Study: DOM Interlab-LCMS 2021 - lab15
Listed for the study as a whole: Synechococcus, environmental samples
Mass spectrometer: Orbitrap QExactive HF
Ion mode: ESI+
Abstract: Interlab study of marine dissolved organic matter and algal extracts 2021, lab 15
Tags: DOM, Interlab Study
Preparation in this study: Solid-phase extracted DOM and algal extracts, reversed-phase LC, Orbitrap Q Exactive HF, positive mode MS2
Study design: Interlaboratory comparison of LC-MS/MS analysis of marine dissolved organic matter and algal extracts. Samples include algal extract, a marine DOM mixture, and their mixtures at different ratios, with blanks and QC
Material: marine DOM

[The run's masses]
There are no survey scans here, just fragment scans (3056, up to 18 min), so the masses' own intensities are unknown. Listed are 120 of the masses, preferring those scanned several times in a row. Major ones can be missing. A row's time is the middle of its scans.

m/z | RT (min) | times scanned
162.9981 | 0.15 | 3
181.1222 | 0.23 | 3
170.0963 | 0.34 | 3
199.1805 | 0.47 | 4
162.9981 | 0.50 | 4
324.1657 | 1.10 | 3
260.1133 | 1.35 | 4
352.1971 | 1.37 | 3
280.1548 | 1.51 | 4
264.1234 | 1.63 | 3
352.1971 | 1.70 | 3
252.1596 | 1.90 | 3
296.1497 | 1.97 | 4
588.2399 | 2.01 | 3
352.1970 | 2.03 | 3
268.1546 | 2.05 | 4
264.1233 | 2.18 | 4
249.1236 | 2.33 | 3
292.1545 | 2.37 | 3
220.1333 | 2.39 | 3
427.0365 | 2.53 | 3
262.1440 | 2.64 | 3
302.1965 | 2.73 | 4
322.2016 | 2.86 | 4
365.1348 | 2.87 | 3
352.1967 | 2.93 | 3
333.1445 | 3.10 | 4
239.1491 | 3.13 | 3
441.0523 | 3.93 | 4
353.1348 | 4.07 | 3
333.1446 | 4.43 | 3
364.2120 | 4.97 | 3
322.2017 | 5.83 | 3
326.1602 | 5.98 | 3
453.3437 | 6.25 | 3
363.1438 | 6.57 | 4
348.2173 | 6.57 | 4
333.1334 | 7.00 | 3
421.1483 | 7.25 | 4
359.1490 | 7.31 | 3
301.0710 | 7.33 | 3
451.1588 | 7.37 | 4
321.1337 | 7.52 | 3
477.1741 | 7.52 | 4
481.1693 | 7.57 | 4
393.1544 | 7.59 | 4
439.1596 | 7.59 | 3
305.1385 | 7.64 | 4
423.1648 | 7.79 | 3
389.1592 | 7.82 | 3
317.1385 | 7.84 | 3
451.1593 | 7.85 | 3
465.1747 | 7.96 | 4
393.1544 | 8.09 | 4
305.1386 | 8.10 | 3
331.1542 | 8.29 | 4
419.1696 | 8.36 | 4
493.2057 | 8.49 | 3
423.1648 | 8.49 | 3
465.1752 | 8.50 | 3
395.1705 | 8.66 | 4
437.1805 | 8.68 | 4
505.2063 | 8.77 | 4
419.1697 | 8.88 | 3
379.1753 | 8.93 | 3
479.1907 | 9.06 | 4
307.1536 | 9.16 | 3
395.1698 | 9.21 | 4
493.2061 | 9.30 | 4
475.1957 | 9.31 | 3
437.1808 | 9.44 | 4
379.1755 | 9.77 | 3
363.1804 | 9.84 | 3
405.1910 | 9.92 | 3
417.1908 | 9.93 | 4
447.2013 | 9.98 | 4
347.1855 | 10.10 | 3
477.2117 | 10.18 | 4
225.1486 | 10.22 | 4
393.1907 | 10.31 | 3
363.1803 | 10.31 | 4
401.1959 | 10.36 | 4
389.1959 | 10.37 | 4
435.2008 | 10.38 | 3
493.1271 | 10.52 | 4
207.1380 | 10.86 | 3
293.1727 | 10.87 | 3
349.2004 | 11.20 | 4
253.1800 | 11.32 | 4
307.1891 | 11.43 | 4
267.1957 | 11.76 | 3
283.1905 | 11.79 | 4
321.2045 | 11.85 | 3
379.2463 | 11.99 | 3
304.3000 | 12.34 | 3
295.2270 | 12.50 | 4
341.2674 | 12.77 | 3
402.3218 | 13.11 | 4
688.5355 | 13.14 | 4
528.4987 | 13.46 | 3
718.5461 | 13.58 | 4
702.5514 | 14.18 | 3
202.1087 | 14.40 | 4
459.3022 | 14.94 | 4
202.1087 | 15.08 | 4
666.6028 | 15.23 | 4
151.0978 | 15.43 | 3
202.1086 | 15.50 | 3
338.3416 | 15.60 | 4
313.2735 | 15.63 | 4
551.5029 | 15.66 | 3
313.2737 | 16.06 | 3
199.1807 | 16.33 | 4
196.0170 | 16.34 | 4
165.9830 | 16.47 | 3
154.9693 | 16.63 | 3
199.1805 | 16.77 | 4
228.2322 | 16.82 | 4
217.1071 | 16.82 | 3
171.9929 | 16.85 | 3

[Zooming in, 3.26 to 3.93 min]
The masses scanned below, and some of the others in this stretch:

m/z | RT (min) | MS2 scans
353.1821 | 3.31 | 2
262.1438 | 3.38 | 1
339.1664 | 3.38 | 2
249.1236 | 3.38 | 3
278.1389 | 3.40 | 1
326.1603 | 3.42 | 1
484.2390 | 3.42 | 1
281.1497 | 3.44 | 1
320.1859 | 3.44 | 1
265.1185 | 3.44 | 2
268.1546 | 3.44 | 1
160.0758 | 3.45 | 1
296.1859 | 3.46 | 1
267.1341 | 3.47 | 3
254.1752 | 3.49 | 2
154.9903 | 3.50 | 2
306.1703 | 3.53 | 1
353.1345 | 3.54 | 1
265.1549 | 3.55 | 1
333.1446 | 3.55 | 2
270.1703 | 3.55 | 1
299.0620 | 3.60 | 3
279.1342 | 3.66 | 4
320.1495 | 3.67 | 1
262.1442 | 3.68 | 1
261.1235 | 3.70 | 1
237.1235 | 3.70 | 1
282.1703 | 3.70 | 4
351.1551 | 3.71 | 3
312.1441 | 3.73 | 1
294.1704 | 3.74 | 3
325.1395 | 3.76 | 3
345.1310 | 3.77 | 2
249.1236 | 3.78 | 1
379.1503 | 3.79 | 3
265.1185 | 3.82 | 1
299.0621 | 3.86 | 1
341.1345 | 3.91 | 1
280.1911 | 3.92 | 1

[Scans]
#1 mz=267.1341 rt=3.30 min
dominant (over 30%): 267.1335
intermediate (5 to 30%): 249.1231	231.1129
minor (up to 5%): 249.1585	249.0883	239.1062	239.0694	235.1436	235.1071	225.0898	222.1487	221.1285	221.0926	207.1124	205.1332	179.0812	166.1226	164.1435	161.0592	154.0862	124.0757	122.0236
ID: Composition C13H19N2O4+; not identified further.

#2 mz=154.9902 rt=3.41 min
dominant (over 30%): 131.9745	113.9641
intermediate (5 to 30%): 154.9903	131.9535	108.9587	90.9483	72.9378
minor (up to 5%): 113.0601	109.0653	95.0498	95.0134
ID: Reads as inorganic or metal-containing ion. Estimated probability 0.80.

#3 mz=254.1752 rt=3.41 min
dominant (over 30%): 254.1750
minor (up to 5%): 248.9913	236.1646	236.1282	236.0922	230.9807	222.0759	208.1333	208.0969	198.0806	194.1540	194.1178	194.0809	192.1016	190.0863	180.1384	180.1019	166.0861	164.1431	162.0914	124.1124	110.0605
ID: Best ion formula, uncertain: C14H24NO3+. This spectrum alone may not be enough to confirm it.

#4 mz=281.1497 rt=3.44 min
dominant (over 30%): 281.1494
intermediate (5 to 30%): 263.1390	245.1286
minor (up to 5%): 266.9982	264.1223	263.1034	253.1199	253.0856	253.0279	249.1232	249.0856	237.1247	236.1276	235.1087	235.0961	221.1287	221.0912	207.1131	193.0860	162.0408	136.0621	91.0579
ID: Best ion formula, uncertain: C14H21N2O4+. This scan alone may not settle the call. Estimated probability 0.89.
Peak formulas, by exact mass:
- 281.1494: C14H21N2O4+ precursor
- 263.1390: C14H19N2O3+ (loss of H2O)
- 253.1199: C12H17N2O4+ (loss of C2H4)
- 249.1232: C13H17N2O3+ (loss of CH4O)
- 245.1286: C14H17N2O2+ (loss of 2 H2O)
- 237.1247: C12H17N2O3+ (loss of C2H4O)
- 235.1087: C12H15N2O3+ (loss of C2H6O)
- 221.1287: C12H17N2O2+ (loss of C2H4O2)
- 207.1131: C11H15N2O2+ (loss of C3H6O2)
- 193.0860: C11H13O3+ (loss of C3H8N2O)

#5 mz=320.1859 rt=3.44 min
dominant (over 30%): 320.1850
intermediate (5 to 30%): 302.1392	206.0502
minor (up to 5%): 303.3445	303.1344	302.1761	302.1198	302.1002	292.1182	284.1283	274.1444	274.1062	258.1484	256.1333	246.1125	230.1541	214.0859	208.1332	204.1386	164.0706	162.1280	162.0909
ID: C18H26NO4+; most likely C18H25NO4 as [M+H]+. No structure assigned.

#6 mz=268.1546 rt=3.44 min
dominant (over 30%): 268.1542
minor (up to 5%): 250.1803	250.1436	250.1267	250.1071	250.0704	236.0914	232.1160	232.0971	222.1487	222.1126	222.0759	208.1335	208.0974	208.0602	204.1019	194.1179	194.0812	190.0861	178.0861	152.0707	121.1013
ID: Composition C14H22NO4+; not identified further.

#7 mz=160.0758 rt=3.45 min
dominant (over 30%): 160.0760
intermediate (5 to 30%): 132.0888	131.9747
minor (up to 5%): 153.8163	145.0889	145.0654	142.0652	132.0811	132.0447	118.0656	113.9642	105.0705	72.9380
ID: C10H10NO+; most likely C10H9NO as [M+H]+. No structure assigned.

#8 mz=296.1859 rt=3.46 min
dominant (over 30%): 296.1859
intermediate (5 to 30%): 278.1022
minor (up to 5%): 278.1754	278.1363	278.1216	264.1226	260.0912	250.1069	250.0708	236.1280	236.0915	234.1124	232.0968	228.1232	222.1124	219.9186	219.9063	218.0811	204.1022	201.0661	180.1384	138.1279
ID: Best ion formula, uncertain: C16H26NO4+. This scan alone may not settle the call.

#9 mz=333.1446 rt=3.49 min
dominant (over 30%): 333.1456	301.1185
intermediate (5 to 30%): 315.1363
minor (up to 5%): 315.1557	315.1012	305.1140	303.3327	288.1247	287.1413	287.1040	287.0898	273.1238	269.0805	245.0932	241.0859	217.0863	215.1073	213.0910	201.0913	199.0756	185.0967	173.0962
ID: Composition C17H21N2O5+; not identified further. Estimated probability 1.00.
Peak formulas, by exact mass:
- 333.1456: C17H21N2O5+ precursor
- 315.1363: C17H19N2O4+ (loss of H2O)
- 305.1140: C15H17N2O5+ (loss of C2H4)
- 301.1185: C16H17N2O4+ (loss of CH4O)
- 288.1247: C16H18NO4+ (loss of CH3NO)
- 287.1040: C15H15N2O4+ (loss of C2H6O)
- 273.1238: C15H17N2O3+ (loss of C2H4O2)
- 245.0932: C13H13N2O3+ (loss of C4H8O2)
- 241.0859: C15H13O3+ (loss of C2H8N2O2)
- 215.1073: C14H15O2+
- 213.0910: C14H13O2+
- 201.0913: C13H13O2+
- 199.0756: C13H11O2+
- 173.0962: C12H13O+

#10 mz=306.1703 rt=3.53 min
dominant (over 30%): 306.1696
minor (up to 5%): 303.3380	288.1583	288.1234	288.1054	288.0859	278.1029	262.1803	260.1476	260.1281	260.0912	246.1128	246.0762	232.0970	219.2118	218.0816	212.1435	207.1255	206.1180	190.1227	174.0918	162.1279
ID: Best ion formula, uncertain: C17H24NO4+. This scan alone may not settle the call.

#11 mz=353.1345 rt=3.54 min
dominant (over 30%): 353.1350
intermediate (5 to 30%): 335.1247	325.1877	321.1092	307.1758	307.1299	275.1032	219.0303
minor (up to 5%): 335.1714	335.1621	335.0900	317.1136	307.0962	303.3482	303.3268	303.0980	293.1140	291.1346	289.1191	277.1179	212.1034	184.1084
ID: Best ion formula, uncertain: C16H21N2O7+. Estimated probability 0.81.
Peak formulas, by exact mass:
- 353.1350: C16H21N2O7+ precursor
- 335.1247: C16H19N2O6+ (loss of H2O)
- 321.1092: C15H17N2O6+ (loss of CH4O)
- 317.1136: C16H17N2O5+ (loss of 2 H2O)
- 307.1299: C15H19N2O5+ (loss of CH2O2)
- 303.0980: C15H15N2O5+
- 293.1140: C14H17N2O5+ (loss of C2H4O2)
- 291.1346: C15H19N2O4+ (loss of CH2O3)
- 289.1191: C15H17N2O4+ (loss of CH2O2 + H2O)
- 275.1032: C14H15N2O4+ (loss of C2H6O3)
- 219.0303: C11H7O5+

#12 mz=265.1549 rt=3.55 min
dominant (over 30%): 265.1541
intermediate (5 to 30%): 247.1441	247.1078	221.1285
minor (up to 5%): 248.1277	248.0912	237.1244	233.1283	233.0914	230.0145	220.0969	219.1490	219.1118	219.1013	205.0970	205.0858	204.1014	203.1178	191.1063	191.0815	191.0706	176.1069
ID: Composition C14H21N2O3+; not identified further. Estimated probability 0.92.
Peak formulas, by exact mass:
- 265.1541: C14H21N2O3+ precursor
- 247.1441: C14H19N2O2+ (loss of H2O)
- 237.1244: C12H17N2O3+ (loss of C2H4)
- 233.1283: C13H17N2O2+ (loss of CH4O)
- 221.1285: C12H17N2O2+ (loss of C2H4O)
- 220.0969: C12H14NO3+ (loss of C2H7N)
- 219.1490: C13H19N2O+ (loss of CH2O2)
- 219.1013: C13H15O3+ (loss of CH6N2)
- 205.0970: C11H13N2O2+ (loss of C3H8O)
- 205.0858: C12H13O3+ (loss of C2H8N2)
- 203.1178: C12H15N2O+ (loss of C2H6O2)
- 191.1063: C12H15O2+ (loss of C2H6N2O)
- 191.0815: C10H11N2O2+ (loss of C4H10O)
- 191.0706: C11H11O3+ (loss of C3H10N2)
- 176.1069: C11H14NO+ (loss of C3H7NO2)

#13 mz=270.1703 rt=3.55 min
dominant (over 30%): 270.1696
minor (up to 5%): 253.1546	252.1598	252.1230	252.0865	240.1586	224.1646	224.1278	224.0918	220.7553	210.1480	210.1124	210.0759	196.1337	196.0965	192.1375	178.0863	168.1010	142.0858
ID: Composition C14H24NO4+; not identified further.

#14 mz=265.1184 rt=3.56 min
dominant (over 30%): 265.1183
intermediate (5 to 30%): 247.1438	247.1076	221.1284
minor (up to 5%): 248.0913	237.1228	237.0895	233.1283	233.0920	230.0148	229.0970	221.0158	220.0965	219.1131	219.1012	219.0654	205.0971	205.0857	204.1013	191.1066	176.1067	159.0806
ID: Composition C13H17N2O4+; not identified further. Estimated probability 0.99.
Peak formulas, by exact mass:
- 265.1183: C13H17N2O4+ precursor
- 247.1076: C13H15N2O3+ (loss of H2O)
- 233.0920: C12H13N2O3+ (loss of CH4O)
- 229.0970: C13H13N2O2+ (loss of 2 H2O)
- 221.1284: C12H17N2O2+ (loss of CO2)
- 219.1131: C12H15N2O2+ (loss of CH2O2)
- 219.0654: C12H11O4+ (loss of CH6N2)
- 205.0971: C11H13N2O2+ (loss of C2H4O2)
- 205.0857: C12H13O3+ (loss of CH4N2O)
- 191.1066: C12H15O2+ (loss of CH2N2O2)
- 176.1067: C11H14NO+ (loss of C2H3NO3)
- 159.0806: C11H11O+

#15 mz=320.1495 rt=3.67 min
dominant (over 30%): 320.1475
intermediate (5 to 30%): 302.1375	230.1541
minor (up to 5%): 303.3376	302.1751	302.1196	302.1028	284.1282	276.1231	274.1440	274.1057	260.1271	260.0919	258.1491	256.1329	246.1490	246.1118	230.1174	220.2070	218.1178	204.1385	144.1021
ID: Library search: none. Formula: undetermined. Losses from the precursor: 2 H2O to 284.1282, CH2O2 to 274.1440, C2H2O3 to 246.1490. Fragments with one fitting formula: 144.1021 C7H14NO2+.

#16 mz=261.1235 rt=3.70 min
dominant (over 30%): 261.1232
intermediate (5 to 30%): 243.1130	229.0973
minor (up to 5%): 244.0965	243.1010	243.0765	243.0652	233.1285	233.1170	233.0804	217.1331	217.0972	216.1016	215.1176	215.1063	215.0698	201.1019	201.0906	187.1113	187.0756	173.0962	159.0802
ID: Composition C14H17N2O3+; not identified further. Estimated probability 0.99.
Peak formulas, by exact mass:
- 261.1232: C14H17N2O3+ precursor
- 243.1130: C14H15N2O2+ (loss of H2O)
- 233.1285: C13H17N2O2+ (loss of CO)
- 229.0973: C13H13N2O2+ (loss of CH4O)
- 217.0972: C12H13N2O2+ (loss of C2H4O)
- 201.1019: C12H13N2O+ (loss of C2H4O2)
- 187.0756: C12H11O2+ (loss of C2H6N2O)
- 173.0962: C12H13O+ (loss of C2H4N2O2)
- 159.0802: C11H11O+

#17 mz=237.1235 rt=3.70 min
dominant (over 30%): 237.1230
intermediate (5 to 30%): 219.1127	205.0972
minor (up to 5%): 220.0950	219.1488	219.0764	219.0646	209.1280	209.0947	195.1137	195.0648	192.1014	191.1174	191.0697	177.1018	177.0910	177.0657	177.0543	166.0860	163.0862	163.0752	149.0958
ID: Composition C12H17N2O3+; not identified further. This scan alone may not settle the call. Estimated probability 0.98.
Peak formulas, by exact mass:
- 237.1230: C12H17N2O3+ precursor
- 219.1127: C12H15N2O2+ (loss of H2O)
- 205.0972: C11H13N2O2+ (loss of CH4O)
- 195.1137: C10H15N2O2+ (loss of C2H2O)
- 177.0910: C11H13O2+ (loss of CH4N2O)
- 177.0657: C9H9N2O2+ (loss of C3H8O)
- 177.0543: C10H9O3+ (loss of C2H8N2)
- 166.0860: C9H12NO2+ (loss of C3H5NO)
- 163.0862: C9H11N2O+ (loss of C3H6O2)
- 163.0752: C10H11O2+ (loss of C2H6N2O)
- 149.0958: C10H13O+ (loss of C2H4N2O2)

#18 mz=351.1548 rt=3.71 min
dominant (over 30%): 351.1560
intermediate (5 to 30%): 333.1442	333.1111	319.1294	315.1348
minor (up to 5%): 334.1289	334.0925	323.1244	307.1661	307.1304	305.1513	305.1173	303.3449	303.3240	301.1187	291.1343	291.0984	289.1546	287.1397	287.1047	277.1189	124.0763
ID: Best ion formula, uncertain: C17H23N2O6+. Estimated probability 0.75.
Peak formulas, by exact mass:
- 351.1560: C17H23N2O6+ precursor
- 334.1289: C17H20NO6+ (loss of NH3)
- 323.1244: C15H19N2O6+ (loss of C2H4)
- 319.1294: C16H19N2O5+ (loss of CH4O)
- 315.1348: C17H19N2O4+ (loss of 2 H2O)
- 307.1661: C16H23N2O4+ (loss of CO2)
- 307.1304: C15H19N2O5+ (loss of C2H4O)
- 305.1513: C16H21N2O4+ (loss of CH2O2)
- 301.1187: C16H17N2O4+
- 291.1343: C15H19N2O4+ (loss of C2H4O2)
- 291.0984: C14H15N2O5+ (loss of C3H8O)
- 289.1546: C16H21N2O3+ (loss of CH2O3)
- 287.1397: C16H19N2O3+ (loss of CH2O2 + H2O)
- 287.1047: C15H15N2O4+
- 277.1189: C14H17N2O4+ (loss of C3H6O2)
- 124.0763: C7H10NO+

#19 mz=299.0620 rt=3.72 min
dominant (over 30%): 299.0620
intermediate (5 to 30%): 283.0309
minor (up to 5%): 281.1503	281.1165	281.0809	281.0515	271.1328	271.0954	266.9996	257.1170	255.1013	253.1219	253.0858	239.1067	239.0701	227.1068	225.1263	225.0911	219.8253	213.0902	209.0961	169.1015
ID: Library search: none. Formula: undetermined. Losses from the precursor: H2O to 281.0515.

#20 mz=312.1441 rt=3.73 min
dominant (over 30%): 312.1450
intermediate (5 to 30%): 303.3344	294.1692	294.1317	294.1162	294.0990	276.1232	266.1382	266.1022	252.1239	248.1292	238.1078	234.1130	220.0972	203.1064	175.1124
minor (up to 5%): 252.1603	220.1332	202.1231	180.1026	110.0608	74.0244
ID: C15H22NO6+; most likely C15H21NO6 as [M+H]+. No structure assigned. Estimated probability 0.86.
Possible structures for C15H21NO6 [M+H]+ (probability):
- 31% Domoic acid, CC(=CC=CC(C)C(=O)O)C1CNC(C(=O)O)C1CC(=O)O
- 69% none of these
Peak formulas, by exact mass:
- 312.1450: C15H22NO6+ precursor
- 276.1232: C15H18NO4+ (loss of 2 H2O)
- 266.1022: C13H16NO5+ (loss of C2H6O)
- 252.1239: C13H18NO4+ (loss of C2H4O2)
- 248.1292: C14H18NO3+ (loss of CH2O2 + H2O)
- 238.1078: C12H16NO4+ (loss of C3H6O2)
- 234.1130: C13H16NO3+ (loss of C2H6O3)
- 220.1332: C13H18NO2+ (loss of C2H4O4)
- 220.0972: C12H14NO3+ (loss of C3H8O3)
- 203.1064: C13H15O2+
- 202.1231: C13H16NO+
- 180.1026: C10H14NO2+
- 175.1124: C12H15O+
- 110.0608: C6H8NO+
- 74.0244: C2H4NO2+

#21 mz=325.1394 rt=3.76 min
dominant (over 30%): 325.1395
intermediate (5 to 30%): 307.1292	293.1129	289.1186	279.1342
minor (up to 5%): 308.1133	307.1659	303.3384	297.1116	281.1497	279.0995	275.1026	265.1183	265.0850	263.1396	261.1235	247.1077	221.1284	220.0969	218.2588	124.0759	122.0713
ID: C15H21N2O6+; most likely C15H20N2O6 as [M+H]+. No structure assigned. Estimated probability 0.71.
Peak formulas, by exact mass:
- 325.1395: C15H21N2O6+ precursor
- 308.1133: C15H18NO6+ (loss of NH3)
- 307.1292: C15H19N2O5+ (loss of H2O)
- 289.1186: C15H17N2O4+ (loss of 2 H2O)
- 281.1497: C14H21N2O4+ (loss of CO2)
- 279.1342: C14H19N2O4+ (loss of CH2O2)
- 279.0995: C13H15N2O5+ (loss of C2H6O)
- 275.1026: C14H15N2O4+
- 265.1183: C13H17N2O4+ (loss of C2H4O2)
- 263.1396: C14H19N2O3+ (loss of CH2O3)
- 261.1235: C14H17N2O3+ (loss of CH2O2 + H2O)
- 247.1077: C13H15N2O3+ (loss of C2H6O3)
- 221.1284: C12H17N2O2+
- 220.0969: C12H14NO3+
- 124.0759: C7H10NO+

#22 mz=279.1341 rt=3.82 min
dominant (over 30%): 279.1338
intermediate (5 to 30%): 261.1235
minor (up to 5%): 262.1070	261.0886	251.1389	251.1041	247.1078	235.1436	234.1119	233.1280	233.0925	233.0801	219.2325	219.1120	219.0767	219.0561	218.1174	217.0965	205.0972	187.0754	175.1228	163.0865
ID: Best ion formula, uncertain: C14H19N2O4+. Estimated probability 0.90.
Peak formulas, by exact mass:
- 279.1338: C14H19N2O4+ precursor
- 261.1235: C14H17N2O3+ (loss of H2O)
- 251.1041: C12H15N2O4+ (loss of C2H4)
- 247.1078: C13H15N2O3+ (loss of CH4O)
- 218.1174: C13H16NO2+ (loss of CH3NO2)
- 163.0865: C9H11N2O+

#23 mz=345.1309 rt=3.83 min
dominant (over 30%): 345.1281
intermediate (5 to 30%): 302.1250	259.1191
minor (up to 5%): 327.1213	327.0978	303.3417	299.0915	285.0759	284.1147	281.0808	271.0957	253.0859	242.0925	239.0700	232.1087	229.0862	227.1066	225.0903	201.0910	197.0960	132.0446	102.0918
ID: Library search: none. Formula: undetermined. Losses from the precursor: H2O to 327.1213, HNCO to 302.1250. Fragments with one fitting formula: 102.0918 C5H12NO+.

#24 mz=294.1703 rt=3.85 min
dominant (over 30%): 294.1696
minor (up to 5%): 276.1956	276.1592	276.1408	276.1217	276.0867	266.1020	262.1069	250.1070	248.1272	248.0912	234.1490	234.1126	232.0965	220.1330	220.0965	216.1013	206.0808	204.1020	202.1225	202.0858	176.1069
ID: Best ion formula, uncertain: C16H24NO4+.

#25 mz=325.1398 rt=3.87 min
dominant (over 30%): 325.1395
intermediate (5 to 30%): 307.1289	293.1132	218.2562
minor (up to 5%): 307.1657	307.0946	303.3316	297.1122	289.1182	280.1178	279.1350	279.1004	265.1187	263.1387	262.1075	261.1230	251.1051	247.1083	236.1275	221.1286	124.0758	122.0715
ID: Best ion formula, uncertain: C15H21N2O6+. Estimated probability 0.81.
Peak formulas, by exact mass:
- 325.1395: C15H21N2O6+ precursor
- 307.1289: C15H19N2O5+ (loss of H2O)
- 293.1132: C14H17N2O5+ (loss of CH4O)
- 289.1182: C15H17N2O4+ (loss of 2 H2O)
- 279.1350: C14H19N2O4+ (loss of CH2O2)
- 265.1187: C13H17N2O4+ (loss of C2H4O2)
- 262.1075: C14H16NO4+ (loss of CH5NO2)
- 247.1083: C13H15N2O3+ (loss of C2H6O3)
- 221.1286: C12H17N2O2+
- 124.0758: C7H10NO+

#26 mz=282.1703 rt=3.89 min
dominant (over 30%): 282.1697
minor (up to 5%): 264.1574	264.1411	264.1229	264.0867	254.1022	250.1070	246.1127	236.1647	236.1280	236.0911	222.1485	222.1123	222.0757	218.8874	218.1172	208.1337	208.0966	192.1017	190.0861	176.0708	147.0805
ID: C15H24NO4+; most likely C15H23NO4 as [M+H]+. No structure assigned.

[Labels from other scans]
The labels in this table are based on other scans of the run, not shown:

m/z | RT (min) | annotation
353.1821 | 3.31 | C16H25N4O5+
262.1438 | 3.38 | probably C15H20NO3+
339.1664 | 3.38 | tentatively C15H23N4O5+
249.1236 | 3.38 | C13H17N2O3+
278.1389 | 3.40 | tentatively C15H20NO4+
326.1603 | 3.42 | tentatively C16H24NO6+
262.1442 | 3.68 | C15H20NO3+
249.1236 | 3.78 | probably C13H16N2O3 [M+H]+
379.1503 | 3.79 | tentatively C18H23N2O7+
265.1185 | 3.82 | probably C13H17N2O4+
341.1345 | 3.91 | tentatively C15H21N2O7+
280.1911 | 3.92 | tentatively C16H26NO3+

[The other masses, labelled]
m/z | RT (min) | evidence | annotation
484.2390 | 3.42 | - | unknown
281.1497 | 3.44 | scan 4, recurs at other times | tentatively C14H21N2O4+ (perhaps background, or a peak's tail)
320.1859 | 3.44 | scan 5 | probably C18H25NO4 [M+H]+
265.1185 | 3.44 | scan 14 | C13H17N2O4+
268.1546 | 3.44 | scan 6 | probably C14H22NO4+
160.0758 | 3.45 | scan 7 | probably C10H9NO [M+H]+
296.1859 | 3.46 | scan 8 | tentatively C16H26NO4+
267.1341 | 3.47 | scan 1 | probably C13H19N2O4+
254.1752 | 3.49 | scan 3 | tentatively C14H24NO3+
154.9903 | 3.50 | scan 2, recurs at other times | probably an inorganic or metal-containing ion (perhaps background, or a peak's tail)
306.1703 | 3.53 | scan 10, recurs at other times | tentatively C17H24NO4+ (perhaps background, or a peak's tail)
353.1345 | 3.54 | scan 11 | tentatively C16H21N2O7+
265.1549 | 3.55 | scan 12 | C14H21N2O3+
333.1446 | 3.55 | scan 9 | C17H21N2O5+
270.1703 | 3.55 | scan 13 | probably C14H24NO4+
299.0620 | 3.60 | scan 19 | unknown
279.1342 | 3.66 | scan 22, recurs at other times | tentatively C14H19N2O4+ (perhaps background, or a peak's tail)
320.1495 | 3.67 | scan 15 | unknown
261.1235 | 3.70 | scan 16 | C14H17N2O3+
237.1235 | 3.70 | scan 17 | probably C12H17N2O3+
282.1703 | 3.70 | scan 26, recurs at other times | probably C15H23NO4 [M+H]+ (perhaps background, or a peak's tail)
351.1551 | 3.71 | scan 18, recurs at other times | tentatively C17H23N2O6+ (perhaps background, or a peak's tail)
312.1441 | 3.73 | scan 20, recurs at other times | probably C15H21NO6 [M+H]+ (perhaps background, or a peak's tail)
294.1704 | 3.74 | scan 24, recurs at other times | tentatively C16H24NO4+ (perhaps background, or a peak's tail)
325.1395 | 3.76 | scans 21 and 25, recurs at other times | probably C15H20N2O6 [M+H]+ (perhaps background, or a peak's tail)
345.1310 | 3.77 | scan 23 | unknown
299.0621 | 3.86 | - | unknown